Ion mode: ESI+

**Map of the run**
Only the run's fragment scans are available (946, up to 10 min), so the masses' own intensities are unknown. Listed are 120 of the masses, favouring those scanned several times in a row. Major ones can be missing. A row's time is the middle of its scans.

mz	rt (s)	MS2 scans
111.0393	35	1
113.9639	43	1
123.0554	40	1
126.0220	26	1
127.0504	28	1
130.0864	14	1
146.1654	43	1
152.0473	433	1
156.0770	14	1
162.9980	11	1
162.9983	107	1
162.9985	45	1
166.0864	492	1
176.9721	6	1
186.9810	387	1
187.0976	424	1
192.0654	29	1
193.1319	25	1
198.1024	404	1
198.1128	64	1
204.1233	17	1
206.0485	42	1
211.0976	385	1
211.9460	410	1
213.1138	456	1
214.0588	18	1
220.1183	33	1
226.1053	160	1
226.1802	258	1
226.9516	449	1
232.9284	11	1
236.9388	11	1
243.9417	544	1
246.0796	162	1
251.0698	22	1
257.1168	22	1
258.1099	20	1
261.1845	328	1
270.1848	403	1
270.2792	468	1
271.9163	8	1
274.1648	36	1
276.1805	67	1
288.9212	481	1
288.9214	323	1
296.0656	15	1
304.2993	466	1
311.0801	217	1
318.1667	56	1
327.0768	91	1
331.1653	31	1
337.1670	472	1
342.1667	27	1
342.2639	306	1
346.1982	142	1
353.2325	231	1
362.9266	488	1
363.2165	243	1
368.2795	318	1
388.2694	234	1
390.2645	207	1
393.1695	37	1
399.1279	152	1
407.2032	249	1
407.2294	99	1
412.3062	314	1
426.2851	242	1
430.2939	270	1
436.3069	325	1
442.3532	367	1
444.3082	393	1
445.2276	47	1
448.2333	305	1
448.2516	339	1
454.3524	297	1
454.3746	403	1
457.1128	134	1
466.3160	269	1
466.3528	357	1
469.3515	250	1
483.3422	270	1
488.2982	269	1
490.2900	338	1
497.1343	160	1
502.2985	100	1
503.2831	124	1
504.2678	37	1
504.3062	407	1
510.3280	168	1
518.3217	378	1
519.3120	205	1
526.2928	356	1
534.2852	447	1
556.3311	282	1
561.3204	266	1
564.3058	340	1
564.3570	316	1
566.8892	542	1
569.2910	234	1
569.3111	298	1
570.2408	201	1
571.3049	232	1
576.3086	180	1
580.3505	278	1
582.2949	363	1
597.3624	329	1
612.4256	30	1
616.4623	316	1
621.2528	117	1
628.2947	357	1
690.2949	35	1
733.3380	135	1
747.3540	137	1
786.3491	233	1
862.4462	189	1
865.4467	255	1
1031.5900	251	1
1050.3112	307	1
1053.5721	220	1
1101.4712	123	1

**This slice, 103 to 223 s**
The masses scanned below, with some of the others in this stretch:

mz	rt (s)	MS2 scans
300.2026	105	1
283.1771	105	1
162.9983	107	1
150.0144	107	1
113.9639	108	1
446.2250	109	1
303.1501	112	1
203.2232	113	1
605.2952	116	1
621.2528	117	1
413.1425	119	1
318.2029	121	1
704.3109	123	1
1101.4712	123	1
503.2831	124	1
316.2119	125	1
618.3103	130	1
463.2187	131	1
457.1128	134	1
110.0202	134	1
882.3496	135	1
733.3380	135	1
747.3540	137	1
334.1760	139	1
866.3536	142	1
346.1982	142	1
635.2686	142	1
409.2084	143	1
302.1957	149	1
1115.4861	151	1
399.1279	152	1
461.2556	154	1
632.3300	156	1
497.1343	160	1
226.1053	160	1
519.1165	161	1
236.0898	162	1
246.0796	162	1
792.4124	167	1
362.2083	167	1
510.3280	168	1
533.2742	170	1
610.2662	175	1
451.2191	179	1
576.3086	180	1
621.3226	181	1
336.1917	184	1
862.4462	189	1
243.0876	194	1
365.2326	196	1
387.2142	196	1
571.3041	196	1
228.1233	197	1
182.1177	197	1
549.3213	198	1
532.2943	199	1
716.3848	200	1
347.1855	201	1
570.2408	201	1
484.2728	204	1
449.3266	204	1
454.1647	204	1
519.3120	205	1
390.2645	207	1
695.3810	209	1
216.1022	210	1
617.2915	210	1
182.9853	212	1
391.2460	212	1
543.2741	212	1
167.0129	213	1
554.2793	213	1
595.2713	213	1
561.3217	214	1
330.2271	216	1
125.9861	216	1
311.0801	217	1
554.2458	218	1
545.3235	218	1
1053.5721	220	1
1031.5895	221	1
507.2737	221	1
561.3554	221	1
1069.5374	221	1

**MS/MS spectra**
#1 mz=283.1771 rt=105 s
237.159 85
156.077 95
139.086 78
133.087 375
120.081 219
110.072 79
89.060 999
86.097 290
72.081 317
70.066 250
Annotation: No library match. Formula candidates: C13H23N4O3+ 0.11. Low-mass fragments fit 156.077 C6H10N3O2+, 133.087 C6H13O3+, 120.081 C8H10N+, 89.060 C4H9O2+, 86.097 C5H12N+, 72.081 C4H10N+, 70.066 C4H8N+. Possible markers: 133.087 (polyethylene glycol unit), 120.081 (phenylalanine immonium), 89.060 (polyethylene glycol unit).

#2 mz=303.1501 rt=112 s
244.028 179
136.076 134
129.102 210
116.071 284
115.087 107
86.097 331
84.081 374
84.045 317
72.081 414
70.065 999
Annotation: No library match. No confident formula. Low-mass fragments fit 136.076 C8H10NO+, 129.102 C6H13N2O+, 116.071 C5H10NO2+, 115.087 C5H11N2O+, 86.097 C5H12N+, 84.081 C5H10N+, 84.045 C4H6NO+, 72.081 C4H10N+, 70.065 C4H8N+. Possible markers: 86.097 (leucine or isoleucine immonium), 84.081 (lysine or pipecolate immonium), 84.045 (glutamate or glutamine fragment).

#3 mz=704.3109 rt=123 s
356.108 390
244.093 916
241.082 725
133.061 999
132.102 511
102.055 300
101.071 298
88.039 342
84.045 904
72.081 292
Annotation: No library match. No confident formula. Low-mass fragments fit 132.102 C6H14NO2+, 102.055 C4H8NO2+, 101.071 C4H9N2O+, 88.039 C3H6NO2+, 84.045 C4H6NO+, 72.081 C4H10N+. Possible markers: 84.045 (glutamate or glutamine fragment).

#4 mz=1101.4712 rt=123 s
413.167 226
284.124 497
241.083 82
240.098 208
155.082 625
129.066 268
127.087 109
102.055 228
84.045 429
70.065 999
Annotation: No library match. No confident formula. Low-mass fragments fit 155.082 C7H11N2O2+, 129.066 C5H9N2O2+, 127.087 C6H11N2O+, 102.055 C4H8NO2+, 84.045 C4H6NO+, 70.065 C4H8N+. Possible markers: 84.045 (glutamate or glutamine fragment), 70.065 (proline immonium).

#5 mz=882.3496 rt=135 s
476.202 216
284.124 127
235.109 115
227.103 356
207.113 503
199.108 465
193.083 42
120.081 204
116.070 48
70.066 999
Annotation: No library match. No confident formula. Low-mass fragments fit 120.081 C8H10N+, 70.066 C4H8N+. Possible markers: 120.081 (phenylalanine immonium), 70.066 (proline immonium).

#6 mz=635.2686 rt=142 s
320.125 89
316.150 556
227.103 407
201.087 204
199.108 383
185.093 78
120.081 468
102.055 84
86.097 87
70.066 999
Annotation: Likely formula C28H38N6O11 ([M+H]+, ion C28H39N6O11+). Class: Polypeptides.
Peak formulas, by exact mass:
- 320.125 = C15H18N3O5+
- 316.150 = C13H22N3O6+
- 227.103 = C10H15N2O4+
- 201.087 = C8H13N2O4+
- 199.108 = C9H15N2O3+
- 185.093 = C8H13N2O3+
- 120.081 = C8H10N+
- 102.055 = C4H8NO2+
- 86.097 = C5H12N+
- 70.066 = C4H8N+
Chance of each structure for C28H38N6O11 [M+H]+:
- CC(NC(=O)C(CCC(=O)O)NC(=O)C1CCCN1C(=O)C(CC(=O)O)NC(=O)CNC(=O)C(N)Cc1ccccc1)C(=O)O (in silico), p=15%
- something else, p=85%

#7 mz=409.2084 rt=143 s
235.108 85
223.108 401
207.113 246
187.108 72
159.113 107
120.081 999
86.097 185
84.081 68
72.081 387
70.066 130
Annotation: Likely formula C19H28N4O6 ([M+H]+, ion C19H29N4O6+).
Peak formulas, by exact mass:
- 235.108 = C12H15N2O3+ loss of C7H14N2O3
- 223.108 = C11H15N2O3+ loss of C8H14N2O3
- 207.113 = C11H15N2O2+
- 187.108 = C8H15N2O3+
- 159.113 = C7H15N2O2+
- 120.081 = C8H10N+
- 86.097 = C5H12N+
- 84.081 = C5H10N+
- 72.081 = C4H10N+
- 70.066 = C4H8N+
Chance of each structure for C19H28N4O6 [M+H]+:
- CC(C)C(N)C(=O)NC(CO)C(=O)NC(Cc1ccccc1)C(=O)NCC(=O)O (in silico), p=22%
- something else, p=78%

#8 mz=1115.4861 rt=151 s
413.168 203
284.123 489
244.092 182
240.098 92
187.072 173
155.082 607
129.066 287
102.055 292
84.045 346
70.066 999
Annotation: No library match. No confident formula. Low-mass fragments fit 155.082 C7H11N2O2+, 129.066 C5H9N2O2+, 102.055 C4H8NO2+, 84.045 C4H6NO+, 70.066 C4H8N+. Possible markers: 84.045 (glutamate or glutamine fragment), 70.066 (proline immonium).

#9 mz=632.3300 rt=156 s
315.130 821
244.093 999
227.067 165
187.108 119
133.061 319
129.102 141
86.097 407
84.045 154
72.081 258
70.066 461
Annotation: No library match. No confident formula. Low-mass fragments fit 129.102 C6H13N2O+, 86.097 C5H12N+, 84.045 C4H6NO+, 72.081 C4H10N+, 70.066 C4H8N+. Possible markers: 86.097 (leucine or isoleucine immonium), 84.045 (glutamate or glutamine fragment), 70.066 (proline immonium).

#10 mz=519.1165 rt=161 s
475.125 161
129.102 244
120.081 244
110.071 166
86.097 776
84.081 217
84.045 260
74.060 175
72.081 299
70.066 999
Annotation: Tentative composition C20H24N4NaO9S+. Another ion of the same compound would help confirm this.
Peak formulas, by exact mass:
- 475.125 = C19H24N4NaO7S+ loss of CO2
- 129.102 = C6H13N2O+
- 120.081 = C8H10N+
- 110.071 = C5H8N3+
- 86.097 = C5H12N+
- 84.081 = C5H10N+
- 84.045 = C4H6NO+
- 74.060 = C3H8NO+
- 72.081 = C4H10N+
- 70.066 = C4H8N+

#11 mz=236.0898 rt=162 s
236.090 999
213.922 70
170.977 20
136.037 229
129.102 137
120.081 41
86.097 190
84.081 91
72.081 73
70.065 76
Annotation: Likely formula C10H15NO4 ([M+Na]+, ion C10H15NNaO4+). Another ion of the same compound would help confirm this.
Peak formulas, by exact mass:
- 236.090 = C10H15NNaO4+ precursor
- 136.037 = C5H7NNaO2+ loss of C5H8O2
- 120.081 = C8H10N+ loss of C2H5NaO4
- 86.097 = C5H12N+ loss of C5H3NaO4
- 84.081 = C5H10N+ loss of C5H5NaO4
- 72.081 = C4H10N+ loss of C6H5NaO4
- 70.065 = C4H8N+ loss of C6H7NaO4

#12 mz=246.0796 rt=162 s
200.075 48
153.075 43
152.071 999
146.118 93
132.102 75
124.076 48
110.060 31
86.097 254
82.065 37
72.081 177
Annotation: Ion C10H16NO4S+; neutral C10H15NO4S, RDBE 4; structure open.
Peak formulas, by exact mass:
- 200.075 = C9H14NO2S+ loss of CH2O2
- 152.071 = C8H10NO2+ loss of C2H6O2S
- 146.118 = C7H16NO2+ loss of C3O2S
- 132.102 = C6H14NO2+ loss of C4H2O2S
- 124.076 = C7H10NO+ loss of C3H6O3S
- 86.097 = C5H12N+ loss of C5H4O4S
- 72.081 = C4H10N+ loss of C6H6O4S

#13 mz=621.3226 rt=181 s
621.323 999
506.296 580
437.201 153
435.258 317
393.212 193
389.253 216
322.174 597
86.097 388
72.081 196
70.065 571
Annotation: Likely formula C27H46N6O9 ([M+Na]+, ion C27H46N6NaO9+). Class: Polypeptides.
Peak formulas, by exact mass:
- 621.323 = C27H46N6NaO9+ precursor
- 86.097 = C5H12N+
- 72.081 = C4H10N+
- 70.065 = C4H8N+

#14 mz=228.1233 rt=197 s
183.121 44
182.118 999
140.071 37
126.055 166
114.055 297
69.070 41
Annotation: Likely formula C11H17NO4 ([M+H]+, ion C11H18NO4+).
Peak formulas, by exact mass:
- 182.118 = C10H16NO2+ loss of CH2O2
- 126.055 = C6H8NO2+ loss of C5H10O2
- 114.055 = C5H8NO2+ loss of C6H10O2
- 69.070 = C5H9+ loss of C6H9NO4
Chance of each structure for C11H17NO4 [M+H]+:
- 2-(2,6-dioxopiperidin-1-yl)-4-methylpentanoic acid, CC(C)CC(C(=O)O)N1C(=O)CCCC1=O, p=15%
- 2-(2,6-dioxopiperidin-1-yl)-3-methylpentanoic acid, CCC(C)C(C(=O)O)N1C(=O)CCCC1=O, p=14%
- 2-(2,6-dioxopiperidin-1-yl)hexanoic acid, CCCCC(C(=O)O)N1C(=O)CCCC1=O, p=8%
- something else, p=63%

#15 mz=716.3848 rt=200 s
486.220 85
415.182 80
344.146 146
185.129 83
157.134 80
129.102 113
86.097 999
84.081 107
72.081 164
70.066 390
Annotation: Likely formula C31H53N7O12 ([M+H]+, ion C31H54N7O12+). Class: Carboxylic acids and derivatives.
Peak formulas, by exact mass:
- 486.220 = C20H32N5O9+
- 185.129 = C9H17N2O2+
- 157.134 = C8H17N2O+
- 129.102 = C6H13N2O+
- 86.097 = C5H12N+
- 84.081 = C5H10N+
- 72.081 = C4H10N+
- 70.066 = C4H8N+

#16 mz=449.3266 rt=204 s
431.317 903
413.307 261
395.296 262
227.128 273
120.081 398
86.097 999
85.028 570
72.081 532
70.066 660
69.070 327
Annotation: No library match. No confident formula. Neutral losses: H2O to 431.317, 2 H2O to 413.307, 3 H2O to 395.296. Low-mass fragments fit 120.081 C8H10N+, 86.097 C5H12N+, 85.028 C4H5O2+, 72.081 C4H10N+, 70.066 C4H8N+, 69.070 C5H9+. Possible markers: 120.081 (phenylalanine immonium), 86.097 (leucine or isoleucine immonium), 70.066 (proline immonium).

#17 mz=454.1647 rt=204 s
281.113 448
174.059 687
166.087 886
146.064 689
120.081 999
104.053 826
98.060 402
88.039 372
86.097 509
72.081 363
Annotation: Likely formula C20H27N3O7S ([M+H]+, ion C20H28N3O7S+).
Peak formulas, by exact mass:
- 281.113 = C13H17N2O5+ loss of C7H11NO2S
- 174.059 = C7H12NO2S+
- 166.087 = C9H12NO2+
- 146.064 = C6H12NOS+
- 120.081 = C8H10N+
- 104.053 = C4H10NS+
- 98.060 = C5H8NO+
- 88.039 = C3H6NO2+
- 86.097 = C5H12N+
- 72.081 = C4H10N+
Chance of each structure for C20H27N3O7S [M+H]+:
- CSCCC(NC(C)=O)C(=O)NC(CC(=O)O)C(=O)NC(Cc1ccccc1)C(=O)O (in silico), p=23%
- something else, p=77%

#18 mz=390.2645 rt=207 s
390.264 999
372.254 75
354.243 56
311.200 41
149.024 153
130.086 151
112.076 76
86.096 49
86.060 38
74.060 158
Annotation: The ion is C23H36NO4+.
Peak formulas, by exact mass:
- 390.264 = C23H36NO4+ precursor
- 372.254 = C23H34NO3+ loss of H2O
- 354.243 = C23H32NO2+ loss of 2 H2O
- 311.200 = C21H27O2+
- 149.024 = C8H5O3+
- 130.086 = C6H12NO2+
- 112.076 = C6H10NO+
- 86.096 = C5H12N+
- 86.060 = C4H8NO+
- 74.060 = C3H8NO+

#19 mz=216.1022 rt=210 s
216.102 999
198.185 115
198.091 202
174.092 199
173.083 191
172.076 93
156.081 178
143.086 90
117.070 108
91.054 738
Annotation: The ion is C13H14NO2+.
Peak formulas, by exact mass:
- 216.102 = C13H14NO2+ precursor
- 198.091 = C13H12NO+ loss of H2O
- 174.092 = C11H12NO+ loss of C2H2O
- 173.083 = C11H11NO+•
- 172.076 = C11H10NO+ loss of C2H4O
- 156.081 = C11H10N+ loss of C2H4O2
- 143.086 = C11H11+ loss of C2H3NO2
- 117.070 = C9H9+ loss of C4H5NO2
- 91.054 = C7H7+ loss of C6H7NO2

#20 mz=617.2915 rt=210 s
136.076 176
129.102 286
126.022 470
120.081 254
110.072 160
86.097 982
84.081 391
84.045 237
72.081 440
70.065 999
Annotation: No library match. No confident formula. Low-mass fragments fit 136.076 C8H10NO+, 129.102 C6H13N2O+, 120.081 C8H10N+, 86.097 C5H12N+, 84.081 C5H10N+, 84.045 C4H6NO+, 72.081 C4H10N+, 70.065 C4H8N+. Possible markers: 136.076 (tyrosine immonium), 120.081 (phenylalanine immonium), 86.097 (leucine or isoleucine immonium).

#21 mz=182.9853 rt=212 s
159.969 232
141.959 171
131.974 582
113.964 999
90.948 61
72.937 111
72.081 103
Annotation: Reads as inorganic or metal-containing ion.

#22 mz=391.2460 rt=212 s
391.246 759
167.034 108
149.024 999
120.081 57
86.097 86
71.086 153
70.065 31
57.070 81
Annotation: Tentative composition C21H36NaO5+. This scan alone may not settle the call.
Peak formulas, by exact mass:
- 391.246 = C21H36NaO5+ precursor
- 167.034 = C8H7O4+
- 149.024 = C8H5O3+
- 71.086 = C5H11+
- 57.070 = C4H9+

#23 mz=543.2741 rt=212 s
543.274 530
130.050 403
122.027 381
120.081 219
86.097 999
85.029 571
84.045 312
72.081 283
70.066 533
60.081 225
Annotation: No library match. Formula candidates: C26H43N2O8S+ 0.22. Low-mass fragments fit 130.050 C5H8NO3+, 120.081 C8H10N+, 86.097 C5H12N+, 85.029 C4H5O2+, 84.045 C4H6NO+, 72.081 C4H10N+, 70.066 C4H8N+, 60.081 C3H10N+. Possible markers: 120.081 (phenylalanine immonium), 86.097 (leucine or isoleucine immonium), 85.029 (the acylcarnitine marker).

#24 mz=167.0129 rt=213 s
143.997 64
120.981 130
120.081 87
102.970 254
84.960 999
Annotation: Reads as inorganic or metal-containing ion.

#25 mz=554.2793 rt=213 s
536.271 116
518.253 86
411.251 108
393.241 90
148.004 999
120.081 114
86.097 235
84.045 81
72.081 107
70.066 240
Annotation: Tentative composition C26H45NNaO8S+.
Peak formulas, by exact mass:
- 120.081 = C8H10N+
- 86.097 = C5H12N+
- 84.045 = C4H6NO+
- 72.081 = C4H10N+
- 70.066 = C4H8N+
Chance of each structure for C26H45NO8S [M+Na]+:
- CC(CCC(=O)NCCS(=O)(=O)O)C1CCC2C3C(O)CC4C(O)C(O)CCC4(C)C3CC(O)C12C, p=5%
- CC(CCC(=O)NCCS(=O)(=O)O)C1CCC2(O)C3C(O)CC4CC(O)CC(O)C4(C)C3CCC12C, p=4%
- CC(CCC(=O)NCCS(=O)(=O)O)C1CCC2C3C(O)C(O)C4CC(O)CCC4(C)C3CC(O)C12C (in silico), p=3%
- something else, p=88%

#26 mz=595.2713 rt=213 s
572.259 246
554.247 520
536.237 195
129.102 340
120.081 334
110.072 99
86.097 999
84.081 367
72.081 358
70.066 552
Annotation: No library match. Formula candidates: C25H43N2O14+ 0.29. Low-mass fragments fit 129.102 C6H13N2O+, 120.081 C8H10N+, 110.072 C5H8N3+, 86.097 C5H12N+, 84.081 C5H10N+, 72.081 C4H10N+, 70.066 C4H8N+. Possible markers: 120.081 (phenylalanine immonium), 86.097 (leucine or isoleucine immonium), 84.081 (lysine or pipecolate immonium).

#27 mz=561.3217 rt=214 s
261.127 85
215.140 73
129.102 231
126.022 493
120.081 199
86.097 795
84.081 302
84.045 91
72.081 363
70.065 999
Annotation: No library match. No confident formula. Low-mass fragments fit 129.102 C6H13N2O+, 120.081 C8H10N+, 86.097 C5H12N+, 84.081 C5H10N+, 84.045 C4H6NO+, 72.081 C4H10N+, 70.065 C4H8N+. Possible markers: 120.081 (phenylalanine immonium), 86.097 (leucine or isoleucine immonium), 84.081 (lysine or pipecolate immonium).

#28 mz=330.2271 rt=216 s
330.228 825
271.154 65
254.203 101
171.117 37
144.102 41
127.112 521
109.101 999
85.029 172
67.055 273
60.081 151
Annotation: Likely formula C17H31NO5 ([M+H]+, ion C17H32NO5+).
Peak formulas, by exact mass:
- 330.228 = C17H32NO5+ precursor
- 271.154 = C14H23O5+ loss of C3H9N
- 144.102 = C7H14NO2+ loss of C10H18O3
- 127.112 = C8H15O+
- 109.101 = C8H13+
- 85.029 = C4H5O2+
- 67.055 = C5H7+
- 60.081 = C3H10N+

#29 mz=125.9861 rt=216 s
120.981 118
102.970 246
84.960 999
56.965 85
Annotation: Probably not a sample metabolite as such: calcium adduct ion, CaC3H4NO2+.

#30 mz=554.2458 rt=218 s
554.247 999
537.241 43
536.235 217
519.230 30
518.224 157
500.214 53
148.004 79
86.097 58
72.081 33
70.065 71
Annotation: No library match. No confident formula. Neutral losses: H2O to 536.235, 2 H2O to 518.224, 3 H2O to 500.214. Low-mass fragments fit 86.097 C5H12N+, 72.081 C4H10N+, 70.065 C4H8N+. Possible markers: 86.097 (leucine or isoleucine immonium), 70.065 (proline immonium).

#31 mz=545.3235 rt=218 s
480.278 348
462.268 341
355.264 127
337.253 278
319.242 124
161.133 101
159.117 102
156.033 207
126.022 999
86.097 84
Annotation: Tentative composition C27H49N2O7S+.
Peak formulas, by exact mass:
- 480.278 = C26H42NO5S+
- 462.268 = C26H40NO4S+
- 355.264 = C24H35O2+
- 161.133 = C12H17+
- 159.117 = C12H15+
- 156.033 = C3H10NO4S+
- 126.022 = C2H8NO3S+
- 86.097 = C5H12N+

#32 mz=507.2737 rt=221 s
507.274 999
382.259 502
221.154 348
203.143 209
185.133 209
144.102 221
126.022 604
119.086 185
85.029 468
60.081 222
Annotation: Likely formula C23H42N2O8S ([M+H]+, ion C23H43N2O8S+).
Peak formulas, by exact mass:
- 507.274 = C23H43N2O8S+ precursor
- 382.259 = C21H36NO5+ loss of C2H7NO3S
- 221.154 = C14H21O2+
- 203.143 = C14H19O+
- 185.133 = C14H17+
- 144.102 = C7H14NO2+
- 126.022 = C2H8NO3S+
- 119.086 = C9H11+
- 85.029 = C4H5O2+
- 60.081 = C3H10N+
Chance of each structure for C23H42N2O8S [M+H]+:
- C[N+](C)(C)CC(CC(=O)[O-])OC(=O)CCCCCCCC=CCCCC(=O)NCCS(=O)(=O)O (in silico), p=11%
- something else, p=89%

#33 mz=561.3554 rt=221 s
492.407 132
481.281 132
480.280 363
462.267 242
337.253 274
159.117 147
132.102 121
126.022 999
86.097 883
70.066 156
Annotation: Tentative composition C28H53N2O7S+. Class: Steroids and steroid derivatives.
Peak formulas, by exact mass:
- 480.280 = C26H42NO5S+
- 462.267 = C26H40NO4S+
- 337.253 = C16H37N2O3S+
- 159.117 = C12H15+
- 132.102 = C6H14NO2+
- 126.022 = C2H8NO3S+
- 86.097 = C5H12N+
- 70.066 = C4H8N+
Chance of each structure for C28H49NO7S [M+NH4]+:
- CCC1C(O)C2C3CCC(C(C)CCC(=O)NCCS(=O)(=O)O)C3(C)CC(O)C2C2(C)CCC(O)CC12, p=10%
- COC1(OC)CCC2(C)C(CC(O)C3C2CCC2(C)C(C(C)CCC(=O)NCCS(=O)(=O)O)CCC32)C1 (in silico), p=6%
- something else, p=84%

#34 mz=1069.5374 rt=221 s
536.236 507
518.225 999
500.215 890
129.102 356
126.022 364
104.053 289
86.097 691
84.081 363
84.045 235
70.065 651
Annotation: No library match. No confident formula. Low-mass fragments fit 129.102 C6H13N2O+, 86.097 C5H12N+, 84.081 C5H10N+, 84.045 C4H6NO+, 70.065 C4H8N+. Possible markers: 86.097 (leucine or isoleucine immonium), 84.081 (lysine or pipecolate immonium), 84.045 (glutamate or glutamine fragment).

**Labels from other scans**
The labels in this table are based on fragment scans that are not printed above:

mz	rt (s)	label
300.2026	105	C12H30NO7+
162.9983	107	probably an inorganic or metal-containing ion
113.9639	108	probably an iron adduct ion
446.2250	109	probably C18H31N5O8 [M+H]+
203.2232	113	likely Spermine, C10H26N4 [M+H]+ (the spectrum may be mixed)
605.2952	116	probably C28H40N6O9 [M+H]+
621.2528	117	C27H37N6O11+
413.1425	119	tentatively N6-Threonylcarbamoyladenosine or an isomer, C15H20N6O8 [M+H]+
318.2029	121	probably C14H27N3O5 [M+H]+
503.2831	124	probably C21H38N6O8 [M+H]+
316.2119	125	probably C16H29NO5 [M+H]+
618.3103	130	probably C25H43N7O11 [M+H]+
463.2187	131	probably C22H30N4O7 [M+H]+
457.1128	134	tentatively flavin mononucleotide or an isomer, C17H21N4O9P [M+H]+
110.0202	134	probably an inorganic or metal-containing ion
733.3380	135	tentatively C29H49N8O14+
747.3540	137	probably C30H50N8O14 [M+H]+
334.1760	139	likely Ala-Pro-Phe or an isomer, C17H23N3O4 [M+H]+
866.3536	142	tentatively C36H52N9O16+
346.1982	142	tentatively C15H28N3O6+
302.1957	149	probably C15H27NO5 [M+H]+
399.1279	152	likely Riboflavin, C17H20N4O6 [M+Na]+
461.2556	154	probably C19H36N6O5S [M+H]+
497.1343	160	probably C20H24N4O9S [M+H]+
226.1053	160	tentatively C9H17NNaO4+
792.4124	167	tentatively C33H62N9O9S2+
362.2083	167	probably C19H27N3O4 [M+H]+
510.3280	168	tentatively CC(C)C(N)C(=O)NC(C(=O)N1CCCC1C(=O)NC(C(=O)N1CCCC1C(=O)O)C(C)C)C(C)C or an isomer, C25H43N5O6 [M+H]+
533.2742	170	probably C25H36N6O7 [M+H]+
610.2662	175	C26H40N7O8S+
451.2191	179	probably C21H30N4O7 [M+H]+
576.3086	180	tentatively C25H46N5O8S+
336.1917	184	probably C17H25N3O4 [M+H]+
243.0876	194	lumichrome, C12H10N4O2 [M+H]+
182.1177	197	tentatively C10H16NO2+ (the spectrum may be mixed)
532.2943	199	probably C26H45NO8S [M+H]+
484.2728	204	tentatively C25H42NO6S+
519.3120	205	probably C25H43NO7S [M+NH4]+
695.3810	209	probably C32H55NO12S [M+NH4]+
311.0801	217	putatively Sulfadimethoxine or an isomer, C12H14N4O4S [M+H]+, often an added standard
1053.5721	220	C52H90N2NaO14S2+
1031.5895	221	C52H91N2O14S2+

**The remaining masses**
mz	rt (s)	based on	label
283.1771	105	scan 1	unassigned
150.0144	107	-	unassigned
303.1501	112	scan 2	unassigned
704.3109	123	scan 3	unassigned
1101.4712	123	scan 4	unassigned
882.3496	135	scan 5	unassigned
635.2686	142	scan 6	probably C28H38N6O11 [M+H]+
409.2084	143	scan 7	probably C19H28N4O6 [M+H]+
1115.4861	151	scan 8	unassigned
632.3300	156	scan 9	unassigned
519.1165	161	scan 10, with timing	probably [M+Na]+ of the molecule that gives 497.1343 (C20H24N4O9S)
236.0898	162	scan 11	probably C10H15NO4 [M+Na]+
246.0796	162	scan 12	C10H16NO4S+
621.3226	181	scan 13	probably C27H46N6O9 [M+Na]+
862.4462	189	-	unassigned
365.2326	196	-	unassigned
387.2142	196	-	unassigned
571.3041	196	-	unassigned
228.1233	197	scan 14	probably C11H17NO4 [M+H]+
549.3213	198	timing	probably [M+NH4]+ of the molecule that gives 532.2943 (C26H45NO8S)
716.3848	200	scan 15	probably C31H53N7O12 [M+H]+
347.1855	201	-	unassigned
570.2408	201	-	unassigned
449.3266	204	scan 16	unassigned
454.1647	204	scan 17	probably C20H27N3O7S [M+H]+
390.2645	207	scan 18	C23H36NO4+
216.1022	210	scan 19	C13H14NO2+
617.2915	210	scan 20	unassigned
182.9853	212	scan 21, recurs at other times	probably an inorganic or metal-containing ion (perhaps background, or a peak's tail)
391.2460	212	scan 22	tentatively C21H36NaO5+
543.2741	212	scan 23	unassigned
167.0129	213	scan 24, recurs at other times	probably an inorganic or metal-containing ion (perhaps background, or a peak's tail)
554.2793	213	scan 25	tentatively C26H45NNaO8S+
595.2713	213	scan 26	unassigned
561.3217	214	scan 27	unassigned
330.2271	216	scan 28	probably C17H31NO5 [M+H]+
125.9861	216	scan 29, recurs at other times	probably a calcium adduct ion (perhaps background, or a peak's tail)
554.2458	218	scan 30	unassigned
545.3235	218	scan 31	tentatively C27H49N2O7S+
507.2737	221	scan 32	probably C23H42N2O8S [M+H]+
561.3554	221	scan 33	tentatively C28H53N2O7S+
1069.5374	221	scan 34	unassigned

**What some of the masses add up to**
- At 160 s, 2 masses probably come from one molecule, C20H24N4O9S: 497.1343 [M+H]+ and 519.1165 [M+Na]+.
- At 199 s, 2 masses probably come from one molecule, C26H45NO8S: 532.2943 [M+H]+ and 549.3213 [M+NH4]+.